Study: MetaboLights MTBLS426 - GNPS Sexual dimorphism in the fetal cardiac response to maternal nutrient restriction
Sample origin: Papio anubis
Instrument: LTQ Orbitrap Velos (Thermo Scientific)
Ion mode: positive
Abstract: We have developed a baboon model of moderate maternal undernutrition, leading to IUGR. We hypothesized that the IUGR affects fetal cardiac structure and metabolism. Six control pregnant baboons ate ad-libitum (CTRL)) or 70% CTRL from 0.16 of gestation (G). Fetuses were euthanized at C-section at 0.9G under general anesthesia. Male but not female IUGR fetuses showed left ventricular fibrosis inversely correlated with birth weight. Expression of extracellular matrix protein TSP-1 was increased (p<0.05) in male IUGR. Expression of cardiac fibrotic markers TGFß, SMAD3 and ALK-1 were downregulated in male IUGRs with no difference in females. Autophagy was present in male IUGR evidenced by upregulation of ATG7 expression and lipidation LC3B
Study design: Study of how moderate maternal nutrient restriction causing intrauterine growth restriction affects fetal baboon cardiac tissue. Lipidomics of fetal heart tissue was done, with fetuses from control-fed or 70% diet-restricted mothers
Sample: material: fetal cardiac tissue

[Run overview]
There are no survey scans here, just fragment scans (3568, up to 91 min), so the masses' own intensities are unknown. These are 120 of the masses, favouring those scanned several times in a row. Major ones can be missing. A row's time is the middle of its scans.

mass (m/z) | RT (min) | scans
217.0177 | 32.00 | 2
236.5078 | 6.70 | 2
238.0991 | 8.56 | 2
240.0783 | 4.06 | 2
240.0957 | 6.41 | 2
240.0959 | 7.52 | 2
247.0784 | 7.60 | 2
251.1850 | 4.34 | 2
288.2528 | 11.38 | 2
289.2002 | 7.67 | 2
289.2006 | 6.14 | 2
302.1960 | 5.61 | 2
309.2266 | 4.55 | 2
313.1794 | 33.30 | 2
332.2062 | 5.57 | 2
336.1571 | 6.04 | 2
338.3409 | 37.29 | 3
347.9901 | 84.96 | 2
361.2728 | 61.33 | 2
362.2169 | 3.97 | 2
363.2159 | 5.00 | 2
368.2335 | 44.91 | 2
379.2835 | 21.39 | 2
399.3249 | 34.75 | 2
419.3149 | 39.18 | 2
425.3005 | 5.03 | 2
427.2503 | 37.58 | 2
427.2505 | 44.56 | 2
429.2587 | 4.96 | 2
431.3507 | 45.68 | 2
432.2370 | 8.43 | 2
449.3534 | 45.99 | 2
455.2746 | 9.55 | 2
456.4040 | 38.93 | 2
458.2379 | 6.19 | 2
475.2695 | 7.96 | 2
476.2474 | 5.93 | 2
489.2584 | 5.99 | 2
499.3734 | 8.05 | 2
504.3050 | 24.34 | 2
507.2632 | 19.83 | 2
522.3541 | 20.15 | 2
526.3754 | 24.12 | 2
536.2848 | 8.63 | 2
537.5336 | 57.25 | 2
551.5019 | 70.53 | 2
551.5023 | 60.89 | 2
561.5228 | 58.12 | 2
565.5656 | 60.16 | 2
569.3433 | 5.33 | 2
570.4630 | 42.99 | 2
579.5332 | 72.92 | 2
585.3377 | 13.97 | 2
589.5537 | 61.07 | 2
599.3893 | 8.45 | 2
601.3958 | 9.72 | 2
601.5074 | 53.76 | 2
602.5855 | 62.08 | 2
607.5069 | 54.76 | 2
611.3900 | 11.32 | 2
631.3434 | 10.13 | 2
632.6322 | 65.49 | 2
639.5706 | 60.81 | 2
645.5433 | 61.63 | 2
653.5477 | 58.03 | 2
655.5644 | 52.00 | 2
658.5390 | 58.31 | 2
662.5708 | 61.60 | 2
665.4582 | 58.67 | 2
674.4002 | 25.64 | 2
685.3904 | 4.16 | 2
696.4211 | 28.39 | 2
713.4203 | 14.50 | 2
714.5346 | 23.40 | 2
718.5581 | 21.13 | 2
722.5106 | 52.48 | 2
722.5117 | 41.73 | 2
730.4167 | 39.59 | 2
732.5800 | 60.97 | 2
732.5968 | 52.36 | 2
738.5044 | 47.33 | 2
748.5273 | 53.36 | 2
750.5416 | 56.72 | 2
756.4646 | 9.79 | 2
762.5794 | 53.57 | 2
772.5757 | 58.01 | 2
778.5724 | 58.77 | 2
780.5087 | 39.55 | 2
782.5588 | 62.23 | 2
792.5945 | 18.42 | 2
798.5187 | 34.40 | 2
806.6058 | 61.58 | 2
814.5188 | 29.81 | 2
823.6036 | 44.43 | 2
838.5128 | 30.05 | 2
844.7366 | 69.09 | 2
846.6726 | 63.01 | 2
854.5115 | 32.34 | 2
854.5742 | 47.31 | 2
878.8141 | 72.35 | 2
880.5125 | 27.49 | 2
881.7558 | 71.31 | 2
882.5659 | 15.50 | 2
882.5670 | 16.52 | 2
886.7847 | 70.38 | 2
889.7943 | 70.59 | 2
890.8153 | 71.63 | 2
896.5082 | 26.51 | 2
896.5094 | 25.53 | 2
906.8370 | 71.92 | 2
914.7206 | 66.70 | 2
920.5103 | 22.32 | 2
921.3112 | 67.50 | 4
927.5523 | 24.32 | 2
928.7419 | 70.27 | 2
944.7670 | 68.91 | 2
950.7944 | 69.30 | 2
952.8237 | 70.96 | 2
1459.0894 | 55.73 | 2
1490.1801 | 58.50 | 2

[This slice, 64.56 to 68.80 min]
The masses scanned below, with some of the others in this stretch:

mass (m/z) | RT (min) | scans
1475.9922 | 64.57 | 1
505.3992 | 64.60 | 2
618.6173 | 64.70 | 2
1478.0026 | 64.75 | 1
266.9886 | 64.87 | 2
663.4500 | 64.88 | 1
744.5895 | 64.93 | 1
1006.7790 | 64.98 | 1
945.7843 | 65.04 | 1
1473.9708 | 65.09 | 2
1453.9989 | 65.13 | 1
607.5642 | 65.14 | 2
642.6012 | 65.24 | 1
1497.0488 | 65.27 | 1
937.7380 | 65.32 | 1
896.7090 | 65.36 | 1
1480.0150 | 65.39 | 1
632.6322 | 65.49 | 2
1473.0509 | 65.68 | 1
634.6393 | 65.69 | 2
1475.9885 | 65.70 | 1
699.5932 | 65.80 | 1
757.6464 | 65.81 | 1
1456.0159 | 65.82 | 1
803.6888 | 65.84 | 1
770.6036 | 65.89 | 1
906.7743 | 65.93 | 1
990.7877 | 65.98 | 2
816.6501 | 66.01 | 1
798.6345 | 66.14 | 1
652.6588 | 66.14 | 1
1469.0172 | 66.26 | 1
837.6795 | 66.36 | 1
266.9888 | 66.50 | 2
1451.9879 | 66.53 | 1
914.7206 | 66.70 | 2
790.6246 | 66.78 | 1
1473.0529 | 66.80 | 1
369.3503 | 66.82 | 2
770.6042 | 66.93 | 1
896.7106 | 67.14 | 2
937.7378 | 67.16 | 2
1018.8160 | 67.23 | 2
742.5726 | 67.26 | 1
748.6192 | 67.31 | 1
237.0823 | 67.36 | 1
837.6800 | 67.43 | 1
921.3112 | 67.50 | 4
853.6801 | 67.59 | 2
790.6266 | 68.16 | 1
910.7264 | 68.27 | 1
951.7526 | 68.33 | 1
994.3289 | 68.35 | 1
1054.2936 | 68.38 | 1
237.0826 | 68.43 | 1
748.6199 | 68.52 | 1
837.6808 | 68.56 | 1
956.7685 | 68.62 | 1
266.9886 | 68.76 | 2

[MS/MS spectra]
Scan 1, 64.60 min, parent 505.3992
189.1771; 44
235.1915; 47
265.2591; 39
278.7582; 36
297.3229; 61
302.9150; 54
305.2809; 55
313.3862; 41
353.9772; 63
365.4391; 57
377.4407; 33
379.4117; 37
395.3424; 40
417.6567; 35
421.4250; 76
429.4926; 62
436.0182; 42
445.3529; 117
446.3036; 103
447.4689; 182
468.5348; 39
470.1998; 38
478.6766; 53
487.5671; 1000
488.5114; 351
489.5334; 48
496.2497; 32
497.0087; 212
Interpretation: Ion formula probably C30H53N2O4+. This scan alone may not settle the call. Some main peaks are unassigned, so the spectrum may be mixed.

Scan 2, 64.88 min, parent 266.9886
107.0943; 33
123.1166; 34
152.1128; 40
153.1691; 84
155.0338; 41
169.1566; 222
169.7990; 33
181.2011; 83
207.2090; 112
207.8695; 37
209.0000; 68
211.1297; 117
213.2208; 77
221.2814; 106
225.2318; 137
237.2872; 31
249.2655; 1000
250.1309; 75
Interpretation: Likely inorganic or metal-containing ion. This scan alone may not settle the call.

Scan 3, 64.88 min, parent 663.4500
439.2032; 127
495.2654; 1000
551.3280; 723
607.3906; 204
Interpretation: Likely Tris(2,4-di-tert-butylphenyl)phosphate, CC(C)(C)c1ccc(OP(=O)(Oc2ccc(C(C)(C)C)cc2C(C)(C)C)Oc2ccc(C(C)(C)C)cc2C(C)(C)C)c(C(C)(C)C)c1 (C42H63O4P, [M+H]+).
Structure candidates for C42H63O4P [M+H]+, most likely first: Tris(2,4-di-tert-butylphenyl)phosphate, CC(C)(C)c1ccc(OP(=O)(Oc2ccc(C(C)(C)C)cc2C(C)(C)C)Oc2ccc(C(C)(C)C)cc2C(C)(C)C)c(C(C)(C)C)c1 (0.80); tris(3,5-ditert-butylphenyl) phosphate, CC(C)(C)c1cc(OP(=O)(Oc2cc(C(C)(C)C)cc(C(C)(C)C)c2)Oc2cc(C(C)(C)C)cc(C(C)(C)C)c2)cc(C(C)(C)C)c1 (0.04); not listed (0.16)
Peaks: 607.3906 C38H56O4P+; 551.3280 C34H48O4P+; 495.2654 C30H40O4P+; 439.2032 C26H32O4P+

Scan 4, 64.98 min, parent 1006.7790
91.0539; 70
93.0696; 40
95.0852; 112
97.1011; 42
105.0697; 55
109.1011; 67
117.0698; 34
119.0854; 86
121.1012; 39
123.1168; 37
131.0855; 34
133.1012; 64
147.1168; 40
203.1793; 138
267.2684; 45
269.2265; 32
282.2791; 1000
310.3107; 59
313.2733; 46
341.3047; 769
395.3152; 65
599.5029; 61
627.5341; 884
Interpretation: Ion formula probably C59H109NO9P+.
Structure candidates for C59H108NO9P [M+H]+, most likely first: CCCCCC=CCC=CCC=CCC=CCCCC(=O)OC(COC(=O)CCCCCCCCCCCCCCCCC)COP(=O)(O)OCCNC(=O)CCCCCCCCCCCCCCC (0.25); CCCCCC=CCC=CCC=CCC=CCCCC(=O)OCC(COP(=O)(O)OCCNC(=O)CCCCCCCCCCCCCCC)OC(=O)CCCCCCCCCCCCCCCCC (0.20); not listed (0.55)
Peaks: 627.5341 C41H71O4+; 599.5029 C39H67O4+; 395.3152 C24H43O4+; 341.3047 C21H41O3+; 313.2733 C19H37O3+; 310.3107 C20H40NO+; 282.2791 C18H36NO+; 267.2684 C18H35O+; 203.1793 C15H23+; 133.1012 C10H13+; 119.0854 C9H11+; 109.1011 C8H13+; 105.0697 C8H9+; 97.1011 C7H13+; 95.0852 C7H11+; 93.0696 C7H9+; 91.0539 C7H7+

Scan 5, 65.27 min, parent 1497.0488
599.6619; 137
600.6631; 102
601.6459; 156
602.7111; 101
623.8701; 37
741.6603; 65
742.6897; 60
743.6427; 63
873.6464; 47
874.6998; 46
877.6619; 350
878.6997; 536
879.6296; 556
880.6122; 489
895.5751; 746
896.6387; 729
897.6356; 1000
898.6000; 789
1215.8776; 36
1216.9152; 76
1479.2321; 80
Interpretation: Ion formula probably C83H152NO17P2+. Some main peaks are unassigned, so the spectrum may be mixed.

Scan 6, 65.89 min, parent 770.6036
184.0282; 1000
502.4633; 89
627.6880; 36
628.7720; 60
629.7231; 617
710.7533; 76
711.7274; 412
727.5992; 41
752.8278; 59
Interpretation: Ion formula probably C44H85NO7P+. Some main peaks are unassigned, so the spectrum may be mixed.

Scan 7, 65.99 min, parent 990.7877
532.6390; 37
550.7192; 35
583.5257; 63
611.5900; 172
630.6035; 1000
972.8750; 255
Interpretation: Ion formula probably C59H109NO8P+. This scan alone may not settle the call.
Peaks: 630.6035 C38H80NO5+

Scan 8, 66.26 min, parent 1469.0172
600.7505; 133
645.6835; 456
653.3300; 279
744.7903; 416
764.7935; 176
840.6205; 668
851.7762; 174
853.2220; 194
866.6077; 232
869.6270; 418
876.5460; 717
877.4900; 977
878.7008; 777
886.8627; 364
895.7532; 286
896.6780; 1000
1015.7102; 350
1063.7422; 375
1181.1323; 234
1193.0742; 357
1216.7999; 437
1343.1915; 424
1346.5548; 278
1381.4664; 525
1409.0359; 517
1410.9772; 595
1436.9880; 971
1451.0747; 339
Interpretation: Ion formula probably C81H148NO17P2+. Some main peaks are unassigned, so the spectrum may be mixed.

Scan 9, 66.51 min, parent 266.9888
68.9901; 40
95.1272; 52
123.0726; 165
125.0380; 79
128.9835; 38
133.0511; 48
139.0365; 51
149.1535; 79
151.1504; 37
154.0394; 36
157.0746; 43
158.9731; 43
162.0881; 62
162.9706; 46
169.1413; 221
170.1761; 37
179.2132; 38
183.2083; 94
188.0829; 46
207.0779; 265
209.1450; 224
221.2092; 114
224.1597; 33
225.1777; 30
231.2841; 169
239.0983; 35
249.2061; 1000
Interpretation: Likely inorganic or metal-containing ion. This scan alone may not settle the call.

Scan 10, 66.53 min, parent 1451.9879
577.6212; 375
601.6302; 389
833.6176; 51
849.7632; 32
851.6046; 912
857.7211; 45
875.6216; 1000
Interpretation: Ion formula probably C79H146NaO17P2+. This ion alone may not settle the call. Some main peaks are unassigned, so the spectrum may be mixed.

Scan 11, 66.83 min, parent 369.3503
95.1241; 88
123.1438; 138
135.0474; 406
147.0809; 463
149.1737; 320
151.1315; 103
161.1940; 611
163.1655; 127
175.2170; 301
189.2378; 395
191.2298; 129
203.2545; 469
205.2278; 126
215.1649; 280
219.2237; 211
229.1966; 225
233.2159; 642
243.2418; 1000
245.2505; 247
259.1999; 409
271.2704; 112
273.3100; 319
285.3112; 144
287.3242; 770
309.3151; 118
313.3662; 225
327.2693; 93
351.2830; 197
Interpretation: Composition C27H45+; not identified further. This scan alone may not settle the call. Some main peaks are unassigned, so the spectrum may be mixed.

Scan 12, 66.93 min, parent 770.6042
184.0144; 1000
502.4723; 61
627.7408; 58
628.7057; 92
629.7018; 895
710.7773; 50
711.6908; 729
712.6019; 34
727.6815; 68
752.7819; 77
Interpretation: Ion formula probably C44H85NO7P+. Some main peaks are unassigned, so the spectrum may be mixed.

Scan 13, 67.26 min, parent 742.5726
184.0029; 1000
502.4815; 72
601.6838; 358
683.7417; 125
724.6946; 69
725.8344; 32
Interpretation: Ion formula probably C42H81NO7P+.

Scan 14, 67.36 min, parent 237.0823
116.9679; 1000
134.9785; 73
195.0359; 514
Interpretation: Likely inorganic or metal-containing ion.

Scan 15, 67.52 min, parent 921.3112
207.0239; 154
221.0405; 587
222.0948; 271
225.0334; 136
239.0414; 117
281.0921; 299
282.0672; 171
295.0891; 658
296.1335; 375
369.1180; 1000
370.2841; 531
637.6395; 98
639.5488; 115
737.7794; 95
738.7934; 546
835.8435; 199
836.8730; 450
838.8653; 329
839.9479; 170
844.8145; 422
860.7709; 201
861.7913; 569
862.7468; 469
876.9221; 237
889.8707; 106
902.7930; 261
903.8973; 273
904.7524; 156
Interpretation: Likely siloxane background ion. This scan alone may not settle the call.

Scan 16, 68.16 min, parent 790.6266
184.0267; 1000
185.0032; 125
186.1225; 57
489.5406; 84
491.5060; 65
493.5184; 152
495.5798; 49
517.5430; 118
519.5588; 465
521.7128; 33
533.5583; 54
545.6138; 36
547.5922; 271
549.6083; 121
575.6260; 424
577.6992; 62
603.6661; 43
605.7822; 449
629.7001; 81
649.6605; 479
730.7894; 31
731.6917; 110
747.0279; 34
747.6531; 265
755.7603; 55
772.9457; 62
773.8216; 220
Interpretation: Ion formula probably C44H89NO8P+. This scan alone may not settle the call.

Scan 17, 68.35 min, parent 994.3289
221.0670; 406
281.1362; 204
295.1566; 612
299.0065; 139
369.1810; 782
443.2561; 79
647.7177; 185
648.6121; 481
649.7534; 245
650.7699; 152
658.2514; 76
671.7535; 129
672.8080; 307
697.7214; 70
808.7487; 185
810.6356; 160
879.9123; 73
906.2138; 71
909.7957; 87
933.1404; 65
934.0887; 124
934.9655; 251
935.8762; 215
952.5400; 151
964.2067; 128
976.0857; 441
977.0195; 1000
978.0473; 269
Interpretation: Likely siloxane background ion. This scan alone may not settle the call.

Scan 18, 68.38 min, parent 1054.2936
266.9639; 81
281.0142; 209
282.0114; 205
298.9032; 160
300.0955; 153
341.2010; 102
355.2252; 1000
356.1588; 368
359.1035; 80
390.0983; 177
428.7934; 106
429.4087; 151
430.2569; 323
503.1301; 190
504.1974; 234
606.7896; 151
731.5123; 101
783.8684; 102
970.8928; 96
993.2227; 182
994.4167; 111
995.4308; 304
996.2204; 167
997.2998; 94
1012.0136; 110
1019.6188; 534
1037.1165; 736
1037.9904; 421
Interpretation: Likely siloxane background ion. This scan alone may not settle the call.

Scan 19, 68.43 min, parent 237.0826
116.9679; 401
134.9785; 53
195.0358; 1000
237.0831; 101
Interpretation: Likely inorganic or metal-containing ion.

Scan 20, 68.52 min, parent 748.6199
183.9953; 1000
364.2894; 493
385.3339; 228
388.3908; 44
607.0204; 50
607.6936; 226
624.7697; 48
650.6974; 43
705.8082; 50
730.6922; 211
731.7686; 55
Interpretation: Ion formula probably C42H87NO7P+.

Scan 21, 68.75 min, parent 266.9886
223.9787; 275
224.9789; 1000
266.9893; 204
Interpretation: Likely inorganic or metal-containing ion.

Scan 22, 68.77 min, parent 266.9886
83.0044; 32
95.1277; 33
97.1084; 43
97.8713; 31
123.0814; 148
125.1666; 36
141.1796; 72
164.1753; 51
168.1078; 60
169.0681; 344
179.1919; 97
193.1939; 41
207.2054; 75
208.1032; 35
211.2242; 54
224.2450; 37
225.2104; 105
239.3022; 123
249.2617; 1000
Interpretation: Likely inorganic or metal-containing ion. This scan alone may not settle the call.

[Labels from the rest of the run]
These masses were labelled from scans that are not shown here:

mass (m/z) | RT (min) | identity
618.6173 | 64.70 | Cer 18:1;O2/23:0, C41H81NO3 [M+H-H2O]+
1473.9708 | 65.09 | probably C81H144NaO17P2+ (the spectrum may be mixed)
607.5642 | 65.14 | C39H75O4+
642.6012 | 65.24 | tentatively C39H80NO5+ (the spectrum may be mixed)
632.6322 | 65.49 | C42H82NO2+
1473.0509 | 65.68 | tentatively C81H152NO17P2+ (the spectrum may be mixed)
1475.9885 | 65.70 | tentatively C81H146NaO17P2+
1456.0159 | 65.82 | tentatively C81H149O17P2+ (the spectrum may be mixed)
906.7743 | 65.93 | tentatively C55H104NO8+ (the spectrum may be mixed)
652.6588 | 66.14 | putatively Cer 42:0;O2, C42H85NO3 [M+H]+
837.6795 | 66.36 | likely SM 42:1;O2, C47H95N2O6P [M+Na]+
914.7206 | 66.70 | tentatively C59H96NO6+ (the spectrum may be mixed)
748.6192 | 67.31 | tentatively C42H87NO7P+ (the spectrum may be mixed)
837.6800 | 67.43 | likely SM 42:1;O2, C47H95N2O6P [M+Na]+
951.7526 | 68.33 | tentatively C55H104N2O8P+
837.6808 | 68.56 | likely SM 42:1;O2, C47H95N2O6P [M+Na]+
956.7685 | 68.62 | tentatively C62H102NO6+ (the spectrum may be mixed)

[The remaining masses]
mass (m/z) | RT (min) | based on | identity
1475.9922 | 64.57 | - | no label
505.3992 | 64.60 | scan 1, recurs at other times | tentatively C30H53N2O4+ (the spectrum may be mixed) (perhaps background, or a peak's tail)
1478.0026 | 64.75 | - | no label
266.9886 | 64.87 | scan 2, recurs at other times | probably an inorganic or metal-containing ion (perhaps background, or a peak's tail)
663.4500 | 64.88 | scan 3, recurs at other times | likely Tris(2,4-di-tert-butylphenyl)phosphate, C42H63O4P [M+H]+, usually a lab contaminant (perhaps background, or a peak's tail)
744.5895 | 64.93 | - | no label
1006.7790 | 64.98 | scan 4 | tentatively C59H109NO9P+
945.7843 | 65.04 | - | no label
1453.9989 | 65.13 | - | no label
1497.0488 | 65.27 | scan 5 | tentatively C83H152NO17P2+ (the spectrum may be mixed)
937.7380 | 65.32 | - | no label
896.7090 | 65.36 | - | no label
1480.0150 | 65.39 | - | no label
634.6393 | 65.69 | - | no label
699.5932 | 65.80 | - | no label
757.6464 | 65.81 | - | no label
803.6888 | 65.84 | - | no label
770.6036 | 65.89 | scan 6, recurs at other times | tentatively C44H85NO7P+ (the spectrum may be mixed) (perhaps background, or a peak's tail)
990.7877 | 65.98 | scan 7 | tentatively C59H109NO8P+
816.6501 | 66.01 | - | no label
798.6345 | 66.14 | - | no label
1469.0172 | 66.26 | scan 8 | tentatively C81H148NO17P2+ (the spectrum may be mixed)
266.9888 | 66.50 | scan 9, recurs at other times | probably an inorganic or metal-containing ion (perhaps background, or a peak's tail)
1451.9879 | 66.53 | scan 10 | tentatively C79H146NaO17P2+ (the spectrum may be mixed)
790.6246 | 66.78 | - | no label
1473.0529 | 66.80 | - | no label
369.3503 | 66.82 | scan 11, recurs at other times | probably C27H45+ (the spectrum may be mixed) (perhaps background, or a peak's tail)
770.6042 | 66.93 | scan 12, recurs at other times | tentatively C44H85NO7P+ (the spectrum may be mixed) (perhaps background, or a peak's tail)
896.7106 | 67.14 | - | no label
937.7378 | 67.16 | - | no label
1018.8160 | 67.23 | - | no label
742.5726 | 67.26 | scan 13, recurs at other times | tentatively C42H81NO7P+ (perhaps background, or a peak's tail)
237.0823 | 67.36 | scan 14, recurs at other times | probably an inorganic or metal-containing ion (perhaps background, or a peak's tail)
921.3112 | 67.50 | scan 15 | probably a siloxane background ion
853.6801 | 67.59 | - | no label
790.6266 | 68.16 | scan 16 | tentatively C44H89NO8P+
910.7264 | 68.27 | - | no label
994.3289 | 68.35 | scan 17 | probably a siloxane background ion
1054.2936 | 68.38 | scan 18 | probably a siloxane background ion
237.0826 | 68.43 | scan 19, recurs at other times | probably an inorganic or metal-containing ion (perhaps background, or a peak's tail)
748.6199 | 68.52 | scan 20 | tentatively C42H87NO7P+
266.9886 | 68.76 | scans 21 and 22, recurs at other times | probably an inorganic or metal-containing ion (perhaps background, or a peak's tail)